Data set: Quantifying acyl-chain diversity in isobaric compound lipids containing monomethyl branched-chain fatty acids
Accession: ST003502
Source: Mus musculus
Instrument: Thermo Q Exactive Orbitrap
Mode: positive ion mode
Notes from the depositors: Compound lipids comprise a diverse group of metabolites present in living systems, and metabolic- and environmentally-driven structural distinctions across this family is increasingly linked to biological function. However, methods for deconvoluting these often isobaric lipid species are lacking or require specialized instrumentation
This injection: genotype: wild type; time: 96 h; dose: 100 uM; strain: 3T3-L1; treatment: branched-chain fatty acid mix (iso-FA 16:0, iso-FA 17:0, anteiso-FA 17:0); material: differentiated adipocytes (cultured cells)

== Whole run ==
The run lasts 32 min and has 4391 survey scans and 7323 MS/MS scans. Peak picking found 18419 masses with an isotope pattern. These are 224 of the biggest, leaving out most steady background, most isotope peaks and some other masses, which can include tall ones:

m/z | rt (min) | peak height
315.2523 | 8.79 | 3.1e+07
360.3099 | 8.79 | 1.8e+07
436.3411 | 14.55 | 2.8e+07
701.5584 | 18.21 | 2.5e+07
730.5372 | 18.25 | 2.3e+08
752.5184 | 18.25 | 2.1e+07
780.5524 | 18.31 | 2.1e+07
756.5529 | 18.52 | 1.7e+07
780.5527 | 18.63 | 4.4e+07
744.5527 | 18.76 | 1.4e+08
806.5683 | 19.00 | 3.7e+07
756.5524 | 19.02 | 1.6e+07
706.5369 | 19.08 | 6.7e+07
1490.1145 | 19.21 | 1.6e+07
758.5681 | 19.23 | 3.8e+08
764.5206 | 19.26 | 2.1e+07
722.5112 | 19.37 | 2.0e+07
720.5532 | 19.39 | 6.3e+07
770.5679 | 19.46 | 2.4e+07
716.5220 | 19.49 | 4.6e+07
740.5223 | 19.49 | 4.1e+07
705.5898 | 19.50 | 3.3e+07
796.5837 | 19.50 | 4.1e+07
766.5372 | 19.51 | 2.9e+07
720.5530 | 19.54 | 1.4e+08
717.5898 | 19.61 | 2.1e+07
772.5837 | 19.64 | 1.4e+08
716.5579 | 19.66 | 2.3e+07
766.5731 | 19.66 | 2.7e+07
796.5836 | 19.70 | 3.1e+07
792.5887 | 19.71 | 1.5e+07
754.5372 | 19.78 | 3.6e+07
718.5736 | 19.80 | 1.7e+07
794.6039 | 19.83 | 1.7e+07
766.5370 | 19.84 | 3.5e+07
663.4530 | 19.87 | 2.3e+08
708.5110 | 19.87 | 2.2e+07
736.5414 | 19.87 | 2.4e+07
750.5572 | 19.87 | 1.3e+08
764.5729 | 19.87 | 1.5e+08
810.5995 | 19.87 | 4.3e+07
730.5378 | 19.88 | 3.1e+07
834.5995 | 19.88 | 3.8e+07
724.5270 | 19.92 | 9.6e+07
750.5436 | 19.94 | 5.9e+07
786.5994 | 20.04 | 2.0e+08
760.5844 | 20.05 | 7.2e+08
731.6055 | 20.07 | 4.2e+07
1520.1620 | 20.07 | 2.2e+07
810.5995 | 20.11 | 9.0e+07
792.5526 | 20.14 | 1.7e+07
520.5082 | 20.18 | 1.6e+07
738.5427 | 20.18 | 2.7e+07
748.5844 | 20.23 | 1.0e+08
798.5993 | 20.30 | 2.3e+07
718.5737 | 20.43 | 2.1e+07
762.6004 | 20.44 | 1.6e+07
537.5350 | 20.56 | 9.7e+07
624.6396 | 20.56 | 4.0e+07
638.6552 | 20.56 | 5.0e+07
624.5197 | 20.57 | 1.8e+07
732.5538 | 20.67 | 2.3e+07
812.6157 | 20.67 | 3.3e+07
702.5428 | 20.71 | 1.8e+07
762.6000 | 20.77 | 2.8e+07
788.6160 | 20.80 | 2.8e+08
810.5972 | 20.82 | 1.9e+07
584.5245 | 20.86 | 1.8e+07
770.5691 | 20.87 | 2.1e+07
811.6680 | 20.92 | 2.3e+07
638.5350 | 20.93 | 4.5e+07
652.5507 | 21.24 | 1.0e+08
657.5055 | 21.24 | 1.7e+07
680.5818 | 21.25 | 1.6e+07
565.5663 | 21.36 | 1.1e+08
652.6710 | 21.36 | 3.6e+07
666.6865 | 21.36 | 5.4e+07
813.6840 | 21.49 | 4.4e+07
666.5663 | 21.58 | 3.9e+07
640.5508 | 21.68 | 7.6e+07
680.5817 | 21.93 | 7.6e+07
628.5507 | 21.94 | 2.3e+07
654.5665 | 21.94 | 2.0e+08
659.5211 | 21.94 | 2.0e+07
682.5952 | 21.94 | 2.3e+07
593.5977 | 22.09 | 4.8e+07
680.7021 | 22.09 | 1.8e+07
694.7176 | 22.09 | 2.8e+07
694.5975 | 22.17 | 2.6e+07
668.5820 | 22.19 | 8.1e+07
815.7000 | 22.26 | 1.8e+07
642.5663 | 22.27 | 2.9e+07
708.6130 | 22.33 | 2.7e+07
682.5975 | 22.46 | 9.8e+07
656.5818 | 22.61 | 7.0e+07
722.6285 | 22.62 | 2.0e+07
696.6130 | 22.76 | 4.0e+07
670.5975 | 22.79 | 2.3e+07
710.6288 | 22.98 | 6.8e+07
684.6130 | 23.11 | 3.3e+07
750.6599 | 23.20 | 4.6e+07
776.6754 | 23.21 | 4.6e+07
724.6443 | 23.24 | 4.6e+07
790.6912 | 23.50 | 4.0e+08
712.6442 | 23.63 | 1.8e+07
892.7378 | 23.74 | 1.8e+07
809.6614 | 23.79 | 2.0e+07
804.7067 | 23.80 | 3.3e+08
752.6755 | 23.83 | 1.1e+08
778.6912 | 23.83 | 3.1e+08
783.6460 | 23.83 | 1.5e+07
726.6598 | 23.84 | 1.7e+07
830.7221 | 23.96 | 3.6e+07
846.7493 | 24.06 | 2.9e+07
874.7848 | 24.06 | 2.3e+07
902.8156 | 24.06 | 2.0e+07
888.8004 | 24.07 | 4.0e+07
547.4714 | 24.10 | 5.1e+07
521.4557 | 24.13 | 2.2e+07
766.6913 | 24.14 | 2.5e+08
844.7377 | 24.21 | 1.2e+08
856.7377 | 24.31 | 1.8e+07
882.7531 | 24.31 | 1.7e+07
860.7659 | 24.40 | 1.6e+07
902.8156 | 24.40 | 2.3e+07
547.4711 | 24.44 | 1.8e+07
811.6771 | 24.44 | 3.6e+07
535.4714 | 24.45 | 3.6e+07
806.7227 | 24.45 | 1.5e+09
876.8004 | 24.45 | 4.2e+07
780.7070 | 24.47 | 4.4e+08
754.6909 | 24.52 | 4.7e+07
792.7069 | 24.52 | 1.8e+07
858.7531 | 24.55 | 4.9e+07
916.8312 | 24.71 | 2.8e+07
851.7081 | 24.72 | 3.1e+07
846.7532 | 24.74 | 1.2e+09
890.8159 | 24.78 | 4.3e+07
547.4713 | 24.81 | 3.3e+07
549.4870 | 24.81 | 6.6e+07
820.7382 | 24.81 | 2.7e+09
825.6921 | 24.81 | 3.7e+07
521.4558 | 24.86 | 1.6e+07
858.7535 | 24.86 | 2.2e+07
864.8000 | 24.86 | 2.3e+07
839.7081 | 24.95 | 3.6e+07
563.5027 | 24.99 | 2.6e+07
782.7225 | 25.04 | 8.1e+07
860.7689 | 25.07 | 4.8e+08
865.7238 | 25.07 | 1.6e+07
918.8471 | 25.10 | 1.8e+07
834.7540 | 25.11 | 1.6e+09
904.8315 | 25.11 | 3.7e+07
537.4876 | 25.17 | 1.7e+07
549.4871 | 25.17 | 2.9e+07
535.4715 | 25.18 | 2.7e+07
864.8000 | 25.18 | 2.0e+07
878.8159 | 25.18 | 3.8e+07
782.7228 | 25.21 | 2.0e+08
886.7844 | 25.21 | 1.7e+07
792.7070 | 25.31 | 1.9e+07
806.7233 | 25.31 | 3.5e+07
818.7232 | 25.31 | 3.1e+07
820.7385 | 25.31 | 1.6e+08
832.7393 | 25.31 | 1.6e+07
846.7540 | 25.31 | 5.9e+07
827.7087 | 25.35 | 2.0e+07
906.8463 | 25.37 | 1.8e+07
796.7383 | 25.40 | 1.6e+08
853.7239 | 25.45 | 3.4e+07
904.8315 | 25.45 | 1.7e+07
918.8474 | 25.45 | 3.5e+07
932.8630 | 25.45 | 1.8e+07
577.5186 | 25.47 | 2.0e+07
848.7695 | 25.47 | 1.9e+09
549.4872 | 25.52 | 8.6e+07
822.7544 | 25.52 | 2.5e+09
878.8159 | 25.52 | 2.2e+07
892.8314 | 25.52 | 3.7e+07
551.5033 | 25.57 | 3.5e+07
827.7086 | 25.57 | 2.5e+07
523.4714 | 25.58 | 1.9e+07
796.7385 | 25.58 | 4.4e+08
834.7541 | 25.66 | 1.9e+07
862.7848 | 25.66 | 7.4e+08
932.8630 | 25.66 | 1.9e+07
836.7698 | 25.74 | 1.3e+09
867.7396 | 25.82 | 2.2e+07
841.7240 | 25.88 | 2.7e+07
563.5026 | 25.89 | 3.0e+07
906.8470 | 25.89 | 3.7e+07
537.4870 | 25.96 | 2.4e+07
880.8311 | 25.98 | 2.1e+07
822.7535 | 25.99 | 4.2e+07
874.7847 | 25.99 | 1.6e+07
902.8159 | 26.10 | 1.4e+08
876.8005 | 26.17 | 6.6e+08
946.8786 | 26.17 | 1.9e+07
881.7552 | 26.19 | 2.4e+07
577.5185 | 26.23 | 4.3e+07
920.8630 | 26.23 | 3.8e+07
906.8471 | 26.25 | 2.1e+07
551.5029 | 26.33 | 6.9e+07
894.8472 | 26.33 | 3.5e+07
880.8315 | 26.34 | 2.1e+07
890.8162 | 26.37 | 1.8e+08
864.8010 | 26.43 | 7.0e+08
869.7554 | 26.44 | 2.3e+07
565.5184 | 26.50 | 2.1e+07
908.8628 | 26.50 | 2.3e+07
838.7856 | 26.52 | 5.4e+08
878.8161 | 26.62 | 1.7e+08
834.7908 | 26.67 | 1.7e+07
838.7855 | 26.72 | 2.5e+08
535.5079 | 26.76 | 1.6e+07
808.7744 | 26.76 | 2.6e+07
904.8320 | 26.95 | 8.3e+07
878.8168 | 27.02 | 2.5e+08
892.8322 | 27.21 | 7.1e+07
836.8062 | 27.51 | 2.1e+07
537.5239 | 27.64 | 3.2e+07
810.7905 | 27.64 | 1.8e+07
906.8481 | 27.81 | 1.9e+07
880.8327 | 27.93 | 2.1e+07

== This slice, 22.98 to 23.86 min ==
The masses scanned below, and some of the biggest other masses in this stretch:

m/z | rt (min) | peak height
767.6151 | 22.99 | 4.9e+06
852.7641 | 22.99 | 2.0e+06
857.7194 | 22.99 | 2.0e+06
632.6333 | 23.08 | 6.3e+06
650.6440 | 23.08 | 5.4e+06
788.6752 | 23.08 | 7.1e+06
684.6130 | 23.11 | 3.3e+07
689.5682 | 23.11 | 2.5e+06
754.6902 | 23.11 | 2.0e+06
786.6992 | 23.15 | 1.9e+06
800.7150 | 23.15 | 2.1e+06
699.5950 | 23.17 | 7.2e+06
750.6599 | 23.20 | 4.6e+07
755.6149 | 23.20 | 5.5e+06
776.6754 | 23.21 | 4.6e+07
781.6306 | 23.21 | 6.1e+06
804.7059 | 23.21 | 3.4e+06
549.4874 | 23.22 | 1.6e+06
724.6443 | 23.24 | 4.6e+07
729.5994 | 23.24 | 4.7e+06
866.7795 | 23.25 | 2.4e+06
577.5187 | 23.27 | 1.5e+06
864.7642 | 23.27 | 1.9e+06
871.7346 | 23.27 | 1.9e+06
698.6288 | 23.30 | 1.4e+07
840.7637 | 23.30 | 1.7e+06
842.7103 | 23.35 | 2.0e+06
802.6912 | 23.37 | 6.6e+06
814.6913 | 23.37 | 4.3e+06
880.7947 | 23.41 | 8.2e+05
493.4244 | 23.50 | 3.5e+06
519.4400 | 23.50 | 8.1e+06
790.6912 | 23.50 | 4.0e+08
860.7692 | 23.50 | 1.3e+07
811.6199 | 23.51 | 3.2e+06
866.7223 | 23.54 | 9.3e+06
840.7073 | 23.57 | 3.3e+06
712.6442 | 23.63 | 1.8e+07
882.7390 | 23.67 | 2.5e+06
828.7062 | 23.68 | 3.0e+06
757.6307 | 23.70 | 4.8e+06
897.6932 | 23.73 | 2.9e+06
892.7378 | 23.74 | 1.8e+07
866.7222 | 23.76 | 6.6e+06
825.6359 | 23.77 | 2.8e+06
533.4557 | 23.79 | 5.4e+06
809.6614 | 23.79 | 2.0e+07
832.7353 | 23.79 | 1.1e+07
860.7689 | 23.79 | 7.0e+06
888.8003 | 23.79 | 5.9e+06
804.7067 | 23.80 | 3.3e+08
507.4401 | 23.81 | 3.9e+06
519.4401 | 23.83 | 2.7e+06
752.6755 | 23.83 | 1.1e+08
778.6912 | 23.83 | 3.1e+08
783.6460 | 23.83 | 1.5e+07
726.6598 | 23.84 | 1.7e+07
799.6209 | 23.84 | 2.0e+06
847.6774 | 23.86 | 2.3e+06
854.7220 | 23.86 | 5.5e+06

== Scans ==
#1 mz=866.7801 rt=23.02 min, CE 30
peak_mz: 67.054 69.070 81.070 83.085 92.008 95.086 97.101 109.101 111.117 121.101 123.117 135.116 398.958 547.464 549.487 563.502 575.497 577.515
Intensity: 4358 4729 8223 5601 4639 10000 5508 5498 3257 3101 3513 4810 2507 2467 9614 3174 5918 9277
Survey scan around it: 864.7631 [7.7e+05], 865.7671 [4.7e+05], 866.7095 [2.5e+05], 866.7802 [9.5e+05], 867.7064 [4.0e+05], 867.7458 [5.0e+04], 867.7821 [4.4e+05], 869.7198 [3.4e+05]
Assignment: Ion formula probably C53H104NO7+.
Assigned peaks:
- 563.502 C36H67O4+
- 549.487 C35H65O4+
- 135.116 C10H15+
- 123.117 C9H15+
- 121.101 C9H13+
- 111.117 C8H15+
- 109.101 C8H13+
- 97.101 C7H13+
- 95.086 C7H11+
- 83.085 C6H11+
- 81.070 C6H9+
- 69.070 C5H9+
- 67.054 C5H7+

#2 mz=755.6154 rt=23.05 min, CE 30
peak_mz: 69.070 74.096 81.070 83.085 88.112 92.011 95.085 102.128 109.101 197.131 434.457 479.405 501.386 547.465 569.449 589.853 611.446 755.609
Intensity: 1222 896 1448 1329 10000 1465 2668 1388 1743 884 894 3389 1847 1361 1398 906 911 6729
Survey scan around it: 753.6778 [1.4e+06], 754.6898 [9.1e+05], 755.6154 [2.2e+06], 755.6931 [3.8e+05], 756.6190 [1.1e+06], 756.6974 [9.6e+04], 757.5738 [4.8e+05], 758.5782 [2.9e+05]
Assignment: By mass alone: 109.101 C8H13+, 102.128 C6H16N+, 95.085 C7H11+, 88.112 C5H14N+, 83.085 C6H11+, 81.070 C6H9+, 74.096 C4H12N+, 69.070 C5H9+.

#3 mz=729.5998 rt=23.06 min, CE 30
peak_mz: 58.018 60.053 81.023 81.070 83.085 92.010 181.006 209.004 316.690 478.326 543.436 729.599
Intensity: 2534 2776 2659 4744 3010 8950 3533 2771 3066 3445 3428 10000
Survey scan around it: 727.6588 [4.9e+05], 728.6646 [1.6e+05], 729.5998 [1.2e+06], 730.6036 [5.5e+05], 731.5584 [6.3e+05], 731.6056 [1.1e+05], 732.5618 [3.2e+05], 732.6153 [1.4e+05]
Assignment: Ion formula probably C44H82NaO6+.
Assigned peaks:
- 729.599 precursor
- 543.436 C33H60NaO4+ loss of C11H22O2
- 83.085 C6H11+
- 81.070 C6H9+

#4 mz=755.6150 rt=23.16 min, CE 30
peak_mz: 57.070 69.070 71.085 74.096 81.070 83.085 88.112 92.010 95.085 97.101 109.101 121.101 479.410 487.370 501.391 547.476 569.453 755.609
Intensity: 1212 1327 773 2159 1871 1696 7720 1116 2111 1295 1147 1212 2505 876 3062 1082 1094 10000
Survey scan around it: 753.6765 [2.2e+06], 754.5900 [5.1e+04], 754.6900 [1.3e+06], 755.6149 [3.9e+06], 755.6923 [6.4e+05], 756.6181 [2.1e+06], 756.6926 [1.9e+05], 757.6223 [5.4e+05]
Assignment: By mass alone: 121.101 C9H13+, 109.101 C8H13+, 97.101 C7H13+, 95.085 C7H11+, 88.112 C5H14N+, 83.085 C6H11+, 81.070 C6H9+, 74.096 C4H12N+, 71.085 C5H11+, 69.070 C5H9+, 57.070 C4H9+.

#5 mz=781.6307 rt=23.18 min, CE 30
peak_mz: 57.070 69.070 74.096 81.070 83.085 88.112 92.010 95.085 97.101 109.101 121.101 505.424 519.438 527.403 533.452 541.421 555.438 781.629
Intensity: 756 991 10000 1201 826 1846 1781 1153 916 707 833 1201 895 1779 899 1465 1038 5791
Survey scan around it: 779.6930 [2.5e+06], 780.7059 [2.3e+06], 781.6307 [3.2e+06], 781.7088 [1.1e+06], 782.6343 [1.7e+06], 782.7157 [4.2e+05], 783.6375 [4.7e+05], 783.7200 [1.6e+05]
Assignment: Composition C48H86NaO6+; not identified further.

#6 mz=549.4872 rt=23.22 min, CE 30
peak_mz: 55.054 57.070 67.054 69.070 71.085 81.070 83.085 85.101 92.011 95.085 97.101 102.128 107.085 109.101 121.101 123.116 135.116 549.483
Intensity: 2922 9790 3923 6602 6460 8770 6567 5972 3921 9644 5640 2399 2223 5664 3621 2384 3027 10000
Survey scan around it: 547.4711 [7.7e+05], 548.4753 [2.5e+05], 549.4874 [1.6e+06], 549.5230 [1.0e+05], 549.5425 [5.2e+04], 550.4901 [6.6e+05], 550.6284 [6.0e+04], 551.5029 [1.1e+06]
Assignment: Composition C35H65O4+; not identified further. Confidence 1.00. Class: Glycerolipids.
Assigned peaks:
- 549.483 precursor
- 135.116 C10H15+
- 123.116 C9H15+
- 121.101 C9H13+
- 109.101 C8H13+
- 107.085 C8H11+
- 97.101 C7H13+
- 95.085 C7H11+
- 85.101 C6H13+
- 83.085 C6H11+
- 81.070 C6H9+
- 71.085 C5H11+
- 69.070 C5H9+
- 67.054 C5H7+
- 57.070 C4H9+
- 55.054 C4H7+

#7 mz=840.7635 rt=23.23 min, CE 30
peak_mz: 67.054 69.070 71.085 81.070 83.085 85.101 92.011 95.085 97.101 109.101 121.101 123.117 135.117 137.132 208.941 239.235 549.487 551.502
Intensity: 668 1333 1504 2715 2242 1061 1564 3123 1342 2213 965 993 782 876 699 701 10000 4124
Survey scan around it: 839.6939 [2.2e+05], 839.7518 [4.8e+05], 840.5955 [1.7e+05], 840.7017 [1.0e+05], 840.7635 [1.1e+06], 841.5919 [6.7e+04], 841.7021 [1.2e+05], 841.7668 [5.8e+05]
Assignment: Composition C51H102NO7+; not identified further. Confidence 0.92.
Assigned peaks:
- 551.502 C35H67O4+
- 137.132 C10H17+
- 135.117 C10H15+
- 123.117 C9H15+
- 121.101 C9H13+
- 109.101 C8H13+
- 97.101 C7H13+
- 95.085 C7H11+
- 85.101 C6H13+
- 83.085 C6H11+
- 81.070 C6H9+
- 71.085 C5H11+
- 69.070 C5H9+
- 67.054 C5H7+

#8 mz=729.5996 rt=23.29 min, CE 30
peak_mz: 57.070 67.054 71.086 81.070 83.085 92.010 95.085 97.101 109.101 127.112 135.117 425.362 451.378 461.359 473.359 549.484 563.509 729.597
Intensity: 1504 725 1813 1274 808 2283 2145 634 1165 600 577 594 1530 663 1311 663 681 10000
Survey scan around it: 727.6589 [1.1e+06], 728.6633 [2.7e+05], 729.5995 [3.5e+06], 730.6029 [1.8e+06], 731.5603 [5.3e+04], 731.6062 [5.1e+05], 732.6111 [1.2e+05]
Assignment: Ion formula probably C44H82NaO6+.
Assigned peaks:
- 729.597 precursor
- 549.484 C33H66NaO4+ loss of C11H16O2
- 473.359 C28H50NaO4+
- 461.359 C27H50NaO4+
- 451.378 C28H51O4+
- 425.362 C26H49O4+
- 135.117 C10H15+
- 127.112 C8H15O+
- 109.101 C8H13+
- 97.101 C7H13+
- 95.085 C7H11+
- 83.085 C6H11+
- 81.070 C6H9+
- 71.086 C5H11+
- 67.054 C5H7+
- 57.070 C4H9+

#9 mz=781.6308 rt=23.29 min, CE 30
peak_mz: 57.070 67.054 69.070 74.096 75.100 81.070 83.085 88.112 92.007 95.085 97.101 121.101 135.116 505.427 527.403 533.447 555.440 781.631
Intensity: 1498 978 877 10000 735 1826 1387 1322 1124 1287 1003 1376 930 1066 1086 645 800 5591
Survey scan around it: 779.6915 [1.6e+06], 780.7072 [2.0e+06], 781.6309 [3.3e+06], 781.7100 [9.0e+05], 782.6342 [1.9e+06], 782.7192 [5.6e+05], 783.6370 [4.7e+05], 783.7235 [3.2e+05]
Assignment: Composition C48H86NaO6+; not identified further.

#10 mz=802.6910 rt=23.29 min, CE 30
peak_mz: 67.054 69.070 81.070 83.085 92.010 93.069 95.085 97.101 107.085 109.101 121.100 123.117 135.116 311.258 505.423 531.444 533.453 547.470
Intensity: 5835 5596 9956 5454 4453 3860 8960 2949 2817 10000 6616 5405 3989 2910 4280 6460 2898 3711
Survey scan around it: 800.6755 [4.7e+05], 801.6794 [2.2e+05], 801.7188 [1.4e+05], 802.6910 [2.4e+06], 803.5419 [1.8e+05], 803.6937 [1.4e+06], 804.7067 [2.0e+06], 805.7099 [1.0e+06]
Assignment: Composition C50H92NO6+; not identified further. Confidence 0.99. Class: Glycerolipids.
Assigned peaks:
- 547.470 C35H63O4+
- 533.453 C34H61O4+
- 505.423 C32H57O4+
- 311.258 C19H35O3+
- 135.116 C10H15+
- 123.117 C9H15+
- 121.100 C9H13+
- 109.101 C8H13+
- 107.085 C8H11+
- 97.101 C7H13+
- 95.085 C7H11+
- 93.069 C7H9+
- 83.085 C6H11+
- 81.070 C6H9+
- 69.070 C5H9+
- 67.054 C5H7+

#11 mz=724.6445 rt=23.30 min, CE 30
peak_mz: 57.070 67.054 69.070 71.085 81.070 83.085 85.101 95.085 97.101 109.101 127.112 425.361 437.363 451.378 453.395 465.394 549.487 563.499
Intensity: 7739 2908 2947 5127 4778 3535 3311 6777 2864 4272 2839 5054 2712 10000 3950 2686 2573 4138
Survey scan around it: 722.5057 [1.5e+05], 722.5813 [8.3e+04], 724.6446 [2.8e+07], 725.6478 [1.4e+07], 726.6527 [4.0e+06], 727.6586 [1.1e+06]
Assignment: [M+NH4]+ of TG 41:1, C44H82O6 (rule-based lipid annotation).
Assigned peaks:
- 549.487 C35H65O4+ loss of C9H21NO2
- 465.394 C29H53O4+
- 451.378 C28H51O4+
- 425.361 C26H49O4+
- 127.112 C8H15O+
- 109.101 C8H13+
- 97.101 C7H13+
- 95.085 C7H11+
- 85.101 C6H13+
- 83.085 C6H11+
- 81.070 C6H9+
- 71.085 C5H11+
- 69.070 C5H9+
- 67.054 C5H7+
- 57.070 C4H9+

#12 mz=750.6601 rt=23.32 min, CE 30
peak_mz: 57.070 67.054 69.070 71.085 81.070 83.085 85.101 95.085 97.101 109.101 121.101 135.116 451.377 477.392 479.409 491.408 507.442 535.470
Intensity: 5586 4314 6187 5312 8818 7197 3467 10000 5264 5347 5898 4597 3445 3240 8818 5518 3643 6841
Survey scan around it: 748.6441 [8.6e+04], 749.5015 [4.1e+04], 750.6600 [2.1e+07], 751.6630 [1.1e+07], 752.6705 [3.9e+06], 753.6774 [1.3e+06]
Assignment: Composition C46H88NO6+; not identified further. Confidence 0.98. Class: Glycerolipids.
Assigned peaks:
- 535.470 C34H63O4+
- 491.408 C31H55O4+
- 479.409 C30H55O4+
- 477.392 C30H53O4+
- 451.377 C28H51O4+
- 135.116 C10H15+
- 121.101 C9H13+
- 109.101 C8H13+
- 97.101 C7H13+
- 95.085 C7H11+
- 85.101 C6H13+
- 83.085 C6H11+
- 81.070 C6H9+
- 71.085 C5H11+
- 69.070 C5H9+
- 67.054 C5H7+
- 57.070 C4H9+

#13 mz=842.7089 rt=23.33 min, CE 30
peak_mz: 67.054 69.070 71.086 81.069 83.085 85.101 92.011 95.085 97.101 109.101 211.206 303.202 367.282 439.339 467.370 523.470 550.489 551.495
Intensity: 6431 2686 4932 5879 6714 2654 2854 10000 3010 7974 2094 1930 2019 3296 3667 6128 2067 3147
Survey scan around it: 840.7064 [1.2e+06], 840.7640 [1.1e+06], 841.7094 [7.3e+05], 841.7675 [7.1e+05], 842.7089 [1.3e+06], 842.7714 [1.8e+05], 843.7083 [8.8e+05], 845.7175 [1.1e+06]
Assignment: By mass alone: 109.101 C8H13+, 97.101 C7H13+, 95.085 C7H11+, 85.101 C6H13+, 83.085 C6H11+, 81.069 C6H9+, 71.086 C5H11+, 69.070 C5H9+, 67.054 C5H7+.

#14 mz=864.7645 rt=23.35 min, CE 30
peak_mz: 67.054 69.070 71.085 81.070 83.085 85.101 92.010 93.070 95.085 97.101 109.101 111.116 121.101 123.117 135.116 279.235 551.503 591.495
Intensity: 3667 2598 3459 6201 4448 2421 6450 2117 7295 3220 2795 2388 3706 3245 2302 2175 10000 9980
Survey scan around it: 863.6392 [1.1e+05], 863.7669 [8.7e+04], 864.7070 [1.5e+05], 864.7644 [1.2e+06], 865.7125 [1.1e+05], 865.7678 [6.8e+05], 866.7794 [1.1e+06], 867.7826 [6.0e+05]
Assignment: Likely formula C53H98O7 ([M+NH4]+, ion C53H102NO7+). Confidence 0.82. Class: Glycerolipids.
Assigned peaks:
- 551.503 C35H67O4+
- 135.116 C10H15+
- 123.117 C9H15+
- 121.101 C9H13+
- 111.116 C8H15+
- 109.101 C8H13+
- 97.101 C7H13+
- 95.085 C7H11+
- 93.070 C7H9+
- 85.101 C6H13+
- 83.085 C6H11+
- 81.070 C6H9+
- 71.085 C5H11+
- 69.070 C5H9+
- 67.054 C5H7+

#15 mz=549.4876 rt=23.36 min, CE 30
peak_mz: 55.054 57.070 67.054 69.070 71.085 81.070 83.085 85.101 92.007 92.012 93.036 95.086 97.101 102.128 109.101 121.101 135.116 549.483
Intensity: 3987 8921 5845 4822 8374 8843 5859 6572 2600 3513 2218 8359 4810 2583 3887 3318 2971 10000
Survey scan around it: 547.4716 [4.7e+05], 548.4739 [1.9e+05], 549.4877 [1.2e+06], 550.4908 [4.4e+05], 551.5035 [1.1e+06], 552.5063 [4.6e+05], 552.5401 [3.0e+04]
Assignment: Likely formula C35H66O5 ([M+H-H2O]+, ion C35H65O4+). Confidence 0.95.
Assigned peaks:
- 549.483 precursor
- 135.116 C10H15+
- 121.101 C9H13+
- 109.101 C8H13+
- 97.101 C7H13+
- 95.086 C7H11+
- 85.101 C6H13+
- 83.085 C6H11+
- 81.070 C6H9+
- 71.085 C5H11+
- 69.070 C5H9+
- 67.054 C5H7+
- 57.070 C4H9+
- 55.054 C4H7+

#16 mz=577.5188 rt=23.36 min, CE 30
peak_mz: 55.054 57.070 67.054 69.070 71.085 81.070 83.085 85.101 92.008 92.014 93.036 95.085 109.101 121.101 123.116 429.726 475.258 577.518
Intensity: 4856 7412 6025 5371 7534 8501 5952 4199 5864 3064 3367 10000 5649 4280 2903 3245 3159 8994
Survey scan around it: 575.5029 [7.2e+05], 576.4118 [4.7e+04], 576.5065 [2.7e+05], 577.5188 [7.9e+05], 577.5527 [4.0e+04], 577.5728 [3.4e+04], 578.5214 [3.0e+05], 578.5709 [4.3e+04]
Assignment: Composition C37H69O4+; not identified further. Confidence 1.00.
Assigned peaks:
- 577.518 precursor
- 123.116 C9H15+
- 121.101 C9H13+
- 109.101 C8H13+
- 95.085 C7H11+
- 85.101 C6H13+
- 83.085 C6H11+
- 81.070 C6H9+
- 71.085 C5H11+
- 69.070 C5H9+
- 67.054 C5H7+
- 57.070 C4H9+
- 55.054 C4H7+

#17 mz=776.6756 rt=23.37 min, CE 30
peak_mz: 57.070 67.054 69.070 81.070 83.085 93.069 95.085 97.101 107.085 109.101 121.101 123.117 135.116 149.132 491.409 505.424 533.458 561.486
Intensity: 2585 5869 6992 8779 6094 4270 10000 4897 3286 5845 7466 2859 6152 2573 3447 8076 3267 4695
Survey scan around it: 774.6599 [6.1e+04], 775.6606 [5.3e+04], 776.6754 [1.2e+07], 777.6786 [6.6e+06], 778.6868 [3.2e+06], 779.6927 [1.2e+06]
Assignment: triacylglycerol; TG 45:3; C48H86O6; [M+NH4]+.
Assigned peaks:
- 561.486 C36H65O4+
- 505.424 C32H57O4+
- 491.409 C31H55O4+
- 149.132 C11H17+
- 135.116 C10H15+
- 123.117 C9H15+
- 121.101 C9H13+
- 109.101 C8H13+
- 107.085 C8H11+
- 97.101 C7H13+
- 95.085 C7H11+
- 93.069 C7H9+
- 83.085 C6H11+
- 81.070 C6H9+
- 69.070 C5H9+
- 67.054 C5H7+
- 57.070 C4H9+

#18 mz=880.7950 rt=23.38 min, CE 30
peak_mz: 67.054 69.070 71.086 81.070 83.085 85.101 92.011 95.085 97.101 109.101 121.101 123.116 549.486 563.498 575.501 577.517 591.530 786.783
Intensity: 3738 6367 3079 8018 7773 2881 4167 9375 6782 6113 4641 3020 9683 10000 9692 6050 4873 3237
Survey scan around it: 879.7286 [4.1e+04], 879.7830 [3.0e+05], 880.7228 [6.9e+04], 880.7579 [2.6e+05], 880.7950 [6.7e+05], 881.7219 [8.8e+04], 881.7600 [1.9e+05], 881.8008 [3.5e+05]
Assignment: By mass alone: 123.116 C9H15+, 121.101 C9H13+, 109.101 C8H13+, 97.101 C7H13+, 95.085 C7H11+, 85.101 C6H13+, 83.085 C6H11+, 81.070 C6H9+, 71.086 C5H11+, 69.070 C5H9+, 67.054 C5H7+.

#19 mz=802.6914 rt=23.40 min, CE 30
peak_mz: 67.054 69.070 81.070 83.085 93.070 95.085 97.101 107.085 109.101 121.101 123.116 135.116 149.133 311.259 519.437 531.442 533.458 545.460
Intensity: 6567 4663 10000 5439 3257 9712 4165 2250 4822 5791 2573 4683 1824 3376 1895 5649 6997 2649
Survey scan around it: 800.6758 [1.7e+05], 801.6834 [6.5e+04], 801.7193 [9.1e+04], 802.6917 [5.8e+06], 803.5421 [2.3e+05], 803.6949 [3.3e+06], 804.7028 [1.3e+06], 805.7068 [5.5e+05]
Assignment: Level 3: TG 47:4 | C50H88O6 | [M+NH4]+.
Assigned peaks:
- 149.133 C11H17+
- 135.116 C10H15+
- 123.116 C9H15+
- 121.101 C9H13+
- 109.101 C8H13+
- 107.085 C8H11+
- 97.101 C7H13+
- 95.085 C7H11+
- 93.070 C7H9+
- 83.085 C6H11+
- 81.070 C6H9+
- 69.070 C5H9+
- 67.054 C5H7+

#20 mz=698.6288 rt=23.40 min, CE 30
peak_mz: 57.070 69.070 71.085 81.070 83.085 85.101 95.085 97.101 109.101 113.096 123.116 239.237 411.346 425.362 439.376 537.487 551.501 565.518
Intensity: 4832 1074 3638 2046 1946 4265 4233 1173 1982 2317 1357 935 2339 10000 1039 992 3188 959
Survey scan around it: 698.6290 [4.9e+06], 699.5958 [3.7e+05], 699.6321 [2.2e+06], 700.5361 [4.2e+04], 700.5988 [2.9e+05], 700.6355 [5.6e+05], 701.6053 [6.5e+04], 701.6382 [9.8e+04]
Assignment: Level 3: TG 39:0 | C42H80O6 | [M+NH4]+.
Assigned peaks:
- 565.518 C36H69O4+ loss of C6H15NO2
- 551.501 C35H67O4+ loss of C7H17NO2
- 537.487 C34H65O4+ loss of C8H19NO2
- 439.376 C27H51O4+
- 425.362 C26H49O4+
- 411.346 C25H47O4+
- 123.116 C9H15+
- 113.096 C7H13O+
- 109.101 C8H13+
- 97.101 C7H13+
- 95.085 C7H11+
- 85.101 C6H13+
- 83.085 C6H11+
- 81.070 C6H9+
- 71.085 C5H11+
- 69.070 C5H9+
- 57.070 C4H9+

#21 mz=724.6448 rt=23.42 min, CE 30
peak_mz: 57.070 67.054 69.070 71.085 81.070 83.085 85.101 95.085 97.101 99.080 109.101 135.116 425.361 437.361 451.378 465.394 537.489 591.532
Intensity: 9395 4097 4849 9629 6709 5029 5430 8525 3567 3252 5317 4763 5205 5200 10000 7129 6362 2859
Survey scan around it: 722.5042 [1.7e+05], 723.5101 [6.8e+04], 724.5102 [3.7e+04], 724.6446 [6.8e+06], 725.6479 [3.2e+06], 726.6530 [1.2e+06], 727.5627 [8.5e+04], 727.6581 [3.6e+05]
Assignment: [M+NH4]+ of TG 41:1, C44H82O6 (rule-based lipid annotation).
Assigned peaks:
- 591.532 C38H71O4+ loss of C6H15NO2
- 465.394 C29H53O4+
- 451.378 C28H51O4+
- 437.361 C27H49O4+
- 425.361 C26H49O4+
- 135.116 C10H15+
- 109.101 C8H13+
- 99.080 C6H11O+
- 97.101 C7H13+
- 95.085 C7H11+
- 85.101 C6H13+
- 83.085 C6H11+
- 81.070 C6H9+
- 71.085 C5H11+
- 69.070 C5H9+
- 67.054 C5H7+
- 57.070 C4H9+

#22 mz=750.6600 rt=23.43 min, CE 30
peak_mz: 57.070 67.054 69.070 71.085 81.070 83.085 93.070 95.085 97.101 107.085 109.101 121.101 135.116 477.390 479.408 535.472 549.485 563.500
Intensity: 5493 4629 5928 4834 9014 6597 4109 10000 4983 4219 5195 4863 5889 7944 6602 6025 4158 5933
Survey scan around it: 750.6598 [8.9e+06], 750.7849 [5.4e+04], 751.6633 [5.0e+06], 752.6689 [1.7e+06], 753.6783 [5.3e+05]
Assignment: Composition C46H88NO6+; not identified further. Confidence 0.99. Class: Glycerolipids.
Assigned peaks:
- 563.500 C36H67O4+ loss of C10H21NO2
- 549.485 C35H65O4+
- 535.472 C34H63O4+
- 479.408 C30H55O4+
- 135.116 C10H15+
- 121.101 C9H13+
- 109.101 C8H13+
- 107.085 C8H11+
- 97.101 C7H13+
- 95.085 C7H11+
- 93.070 C7H9+
- 83.085 C6H11+
- 81.070 C6H9+
- 71.085 C5H11+
- 69.070 C5H9+
- 67.054 C5H7+
- 57.070 C4H9+

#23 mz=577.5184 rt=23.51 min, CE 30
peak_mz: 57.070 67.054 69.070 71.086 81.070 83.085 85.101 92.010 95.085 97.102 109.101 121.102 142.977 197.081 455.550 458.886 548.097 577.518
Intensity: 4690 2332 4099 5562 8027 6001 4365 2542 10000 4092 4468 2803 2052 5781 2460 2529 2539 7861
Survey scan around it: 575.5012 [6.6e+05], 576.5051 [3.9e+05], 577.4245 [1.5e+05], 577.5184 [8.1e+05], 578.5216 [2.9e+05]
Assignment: Composition C37H69O4+; not identified further. Confidence 1.00.
Assigned peaks:
- 577.518 precursor
- 197.081 C10H13O4+
- 121.102 C9H13+
- 109.101 C8H13+
- 97.102 C7H13+
- 95.085 C7H11+
- 85.101 C6H13+
- 83.085 C6H11+
- 81.070 C6H9+
- 71.086 C5H11+
- 69.070 C5H9+
- 67.054 C5H7+
- 57.070 C4H9+

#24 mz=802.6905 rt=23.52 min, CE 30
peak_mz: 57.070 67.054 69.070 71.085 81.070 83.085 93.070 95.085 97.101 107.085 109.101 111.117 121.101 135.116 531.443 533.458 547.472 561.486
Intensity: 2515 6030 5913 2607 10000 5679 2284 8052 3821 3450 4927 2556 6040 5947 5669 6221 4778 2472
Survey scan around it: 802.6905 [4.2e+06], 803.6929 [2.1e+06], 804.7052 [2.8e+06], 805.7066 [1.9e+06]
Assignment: triacylglycerol; TG 47:4; C50H88O6; [M+NH4]+.
Assigned peaks:
- 561.486 C36H65O4+
- 547.472 C35H63O4+
- 135.116 C10H15+
- 121.101 C9H13+
- 111.117 C8H15+
- 109.101 C8H13+
- 107.085 C8H11+
- 97.101 C7H13+
- 95.085 C7H11+
- 93.070 C7H9+
- 83.085 C6H11+
- 81.070 C6H9+
- 71.085 C5H11+
- 69.070 C5H9+
- 67.054 C5H7+
- 57.070 C4H9+

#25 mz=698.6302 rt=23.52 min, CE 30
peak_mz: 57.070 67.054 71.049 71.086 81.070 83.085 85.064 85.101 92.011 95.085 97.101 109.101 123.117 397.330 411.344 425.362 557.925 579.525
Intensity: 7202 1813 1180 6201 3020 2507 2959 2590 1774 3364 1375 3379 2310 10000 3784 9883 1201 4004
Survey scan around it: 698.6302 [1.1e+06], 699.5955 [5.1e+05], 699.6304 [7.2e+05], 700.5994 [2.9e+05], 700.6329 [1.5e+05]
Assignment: Ion formula probably C42H84NO6+.
Assigned peaks:
- 425.362 C26H49O4+
- 411.344 C25H47O4+
- 397.330 C24H45O4+
- 123.117 C9H15+
- 109.101 C8H13+
- 97.101 C7H13+
- 95.085 C7H11+
- 85.101 C6H13+
- 85.064 C5H9O+
- 83.085 C6H11+
- 81.070 C6H9+
- 71.086 C5H11+
- 71.049 C4H7O+
- 67.054 C5H7+
- 57.070 C4H9+

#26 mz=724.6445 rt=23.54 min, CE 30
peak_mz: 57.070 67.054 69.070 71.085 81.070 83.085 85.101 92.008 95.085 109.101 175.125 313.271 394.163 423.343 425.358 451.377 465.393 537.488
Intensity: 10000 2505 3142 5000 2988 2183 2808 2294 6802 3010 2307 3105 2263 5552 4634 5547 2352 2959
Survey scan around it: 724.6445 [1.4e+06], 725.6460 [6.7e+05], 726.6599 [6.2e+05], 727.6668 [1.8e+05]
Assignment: Composition C44H86NO6+; not identified further. Confidence 0.98.
Assigned peaks:
- 537.488 C34H65O4+ loss of C10H21NO2
- 465.393 C29H53O4+
- 451.377 C28H51O4+
- 109.101 C8H13+
- 95.085 C7H11+
- 85.101 C6H13+
- 83.085 C6H11+
- 81.070 C6H9+
- 71.085 C5H11+
- 69.070 C5H9+
- 67.054 C5H7+
- 57.070 C4H9+

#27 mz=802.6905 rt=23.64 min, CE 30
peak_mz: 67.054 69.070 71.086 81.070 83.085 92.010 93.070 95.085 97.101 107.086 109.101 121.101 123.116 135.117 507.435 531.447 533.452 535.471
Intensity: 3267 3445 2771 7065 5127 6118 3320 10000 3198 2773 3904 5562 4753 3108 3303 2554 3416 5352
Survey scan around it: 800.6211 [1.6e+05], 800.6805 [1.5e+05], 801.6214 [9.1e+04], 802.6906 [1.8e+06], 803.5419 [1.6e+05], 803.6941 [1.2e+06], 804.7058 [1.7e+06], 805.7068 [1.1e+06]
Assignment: Composition C50H92NO6+; not identified further. Confidence 0.99. Class: Glycerolipids.
Assigned peaks:
- 535.471 C34H63O4+
- 135.117 C10H15+
- 123.116 C9H15+
- 121.101 C9H13+
- 109.101 C8H13+
- 107.086 C8H11+
- 97.101 C7H13+
- 95.085 C7H11+
- 93.070 C7H9+
- 83.085 C6H11+
- 81.070 C6H9+
- 71.086 C5H11+
- 69.070 C5H9+
- 67.054 C5H7+

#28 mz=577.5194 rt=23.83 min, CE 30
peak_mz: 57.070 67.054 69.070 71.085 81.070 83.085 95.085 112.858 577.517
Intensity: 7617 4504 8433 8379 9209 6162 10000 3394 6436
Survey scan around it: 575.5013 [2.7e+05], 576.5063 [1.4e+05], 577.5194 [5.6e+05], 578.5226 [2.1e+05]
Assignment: Composition C37H69O4+; not identified further. Confidence 0.90.
Assigned peaks:
- 577.517 precursor
- 95.085 C7H11+
- 83.085 C6H11+
- 81.070 C6H9+
- 71.085 C5H11+
- 69.070 C5H9+
- 67.054 C5H7+
- 57.070 C4H9+

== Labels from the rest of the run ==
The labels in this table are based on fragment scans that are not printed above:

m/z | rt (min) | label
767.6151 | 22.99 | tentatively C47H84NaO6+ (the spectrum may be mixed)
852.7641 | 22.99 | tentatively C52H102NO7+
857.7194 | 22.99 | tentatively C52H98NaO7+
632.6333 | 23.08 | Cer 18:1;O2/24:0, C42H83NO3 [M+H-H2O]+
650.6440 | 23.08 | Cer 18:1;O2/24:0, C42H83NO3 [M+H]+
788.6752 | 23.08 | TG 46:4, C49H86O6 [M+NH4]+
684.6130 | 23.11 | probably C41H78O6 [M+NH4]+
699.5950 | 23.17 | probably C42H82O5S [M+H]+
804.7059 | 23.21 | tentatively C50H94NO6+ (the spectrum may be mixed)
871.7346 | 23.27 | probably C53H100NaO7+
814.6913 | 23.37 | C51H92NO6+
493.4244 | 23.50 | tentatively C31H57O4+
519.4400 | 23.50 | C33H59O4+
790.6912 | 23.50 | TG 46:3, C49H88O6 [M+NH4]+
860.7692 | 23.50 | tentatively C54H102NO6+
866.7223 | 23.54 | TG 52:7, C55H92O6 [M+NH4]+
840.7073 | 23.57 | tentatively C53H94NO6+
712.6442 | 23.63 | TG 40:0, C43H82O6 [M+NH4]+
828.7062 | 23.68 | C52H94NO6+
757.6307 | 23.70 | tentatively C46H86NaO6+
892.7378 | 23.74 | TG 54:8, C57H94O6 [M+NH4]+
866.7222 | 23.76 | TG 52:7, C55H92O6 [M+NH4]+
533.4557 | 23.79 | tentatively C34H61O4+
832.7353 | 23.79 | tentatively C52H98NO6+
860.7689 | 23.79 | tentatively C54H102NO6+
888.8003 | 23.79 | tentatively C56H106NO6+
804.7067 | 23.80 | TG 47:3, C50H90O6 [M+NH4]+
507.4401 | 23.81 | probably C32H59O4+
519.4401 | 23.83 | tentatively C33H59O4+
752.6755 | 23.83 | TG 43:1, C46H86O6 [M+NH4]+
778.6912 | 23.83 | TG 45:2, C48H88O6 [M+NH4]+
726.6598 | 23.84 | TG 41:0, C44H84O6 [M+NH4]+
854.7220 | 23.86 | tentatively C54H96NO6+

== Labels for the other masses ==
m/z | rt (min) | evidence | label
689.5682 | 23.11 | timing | probably [M+Na]+ of the molecule that gives 684.6130 (C41H78O6)
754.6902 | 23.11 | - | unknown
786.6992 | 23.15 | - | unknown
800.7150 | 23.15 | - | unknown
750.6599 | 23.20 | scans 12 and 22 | C46H88NO6+
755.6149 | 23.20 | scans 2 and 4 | unknown
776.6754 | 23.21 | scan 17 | TG 45:3, C48H86O6 [M+NH4]+
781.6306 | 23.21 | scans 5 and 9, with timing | probably [M+Na]+ of the molecule that gives 776.6754 (TG 45:3)
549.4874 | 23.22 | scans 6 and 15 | probably C35H66O5 [M+H-H2O]+
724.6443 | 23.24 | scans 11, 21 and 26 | TG 41:1, C44H82O6 [M+NH4]+
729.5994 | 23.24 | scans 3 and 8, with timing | probably [M+Na]+ of the molecule that gives 724.6443 (TG 41:1)
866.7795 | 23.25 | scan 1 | tentatively C53H104NO7+
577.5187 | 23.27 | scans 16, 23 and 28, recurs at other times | C37H69O4+ (perhaps background, or a peak's tail)
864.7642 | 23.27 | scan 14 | probably C53H98O7 [M+NH4]+
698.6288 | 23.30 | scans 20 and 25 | TG 39:0, C42H80O6 [M+NH4]+
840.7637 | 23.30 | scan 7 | C51H102NO7+
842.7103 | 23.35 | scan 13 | unknown
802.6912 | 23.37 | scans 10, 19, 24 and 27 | TG 47:4, C50H88O6 [M+NH4]+
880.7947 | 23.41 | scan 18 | unknown
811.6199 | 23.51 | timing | probably [M+K]+ of the molecule that gives 790.6912 (TG 46:3)
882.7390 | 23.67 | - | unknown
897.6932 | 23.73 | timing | probably [M+Na]+ of the molecule that gives 892.7378 (TG 54:8)
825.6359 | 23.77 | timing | probably [M+K]+ of the molecule that gives 804.7067 (TG 47:3)
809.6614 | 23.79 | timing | probably [M+Na]+ of the molecule that gives 804.7067 (TG 47:3)
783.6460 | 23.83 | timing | probably [M+Na]+ of the molecule that gives 778.6912 (TG 45:2)
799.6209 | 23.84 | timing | probably [M+K]+ of the molecule that gives 778.6912 (TG 45:2)
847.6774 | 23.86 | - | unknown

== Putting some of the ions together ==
- At 23.11 min, 2 masses probably come from one molecule, C41H78O6: 684.6130 [M+NH4]+ and 689.5682 [M+Na]+.
- At 23.21 min, 2 masses probably come from one molecule, TG 45:3 (C48H86O6): 776.6754 [M+NH4]+ and 781.6306 [M+Na]+.
- At 23.24 min, 2 masses probably come from one molecule, TG 41:1 (C44H82O6): 724.6443 [M+NH4]+ and 729.5994 [M+Na]+.
- At 23.50 min, 2 masses probably come from one molecule, TG 46:3 (C49H88O6): 790.6912 [M+NH4]+ and 811.6199 [M+K]+.
- At 23.74 min, 2 masses probably come from one molecule, TG 54:8 (C57H94O6): 892.7378 [M+NH4]+ and 897.6932 [M+Na]+.
- At 23.80 min, 3 masses probably come from one molecule, TG 47:3 (C50H90O6): 804.7067 [M+NH4]+, 809.6614 [M+Na]+ and 825.6359 [M+K]+.
- At 23.83 min, 3 masses probably come from one molecule, TG 45:2 (C48H88O6): 778.6912 [M+NH4]+, 783.6460 [M+Na]+ and 799.6209 [M+K]+.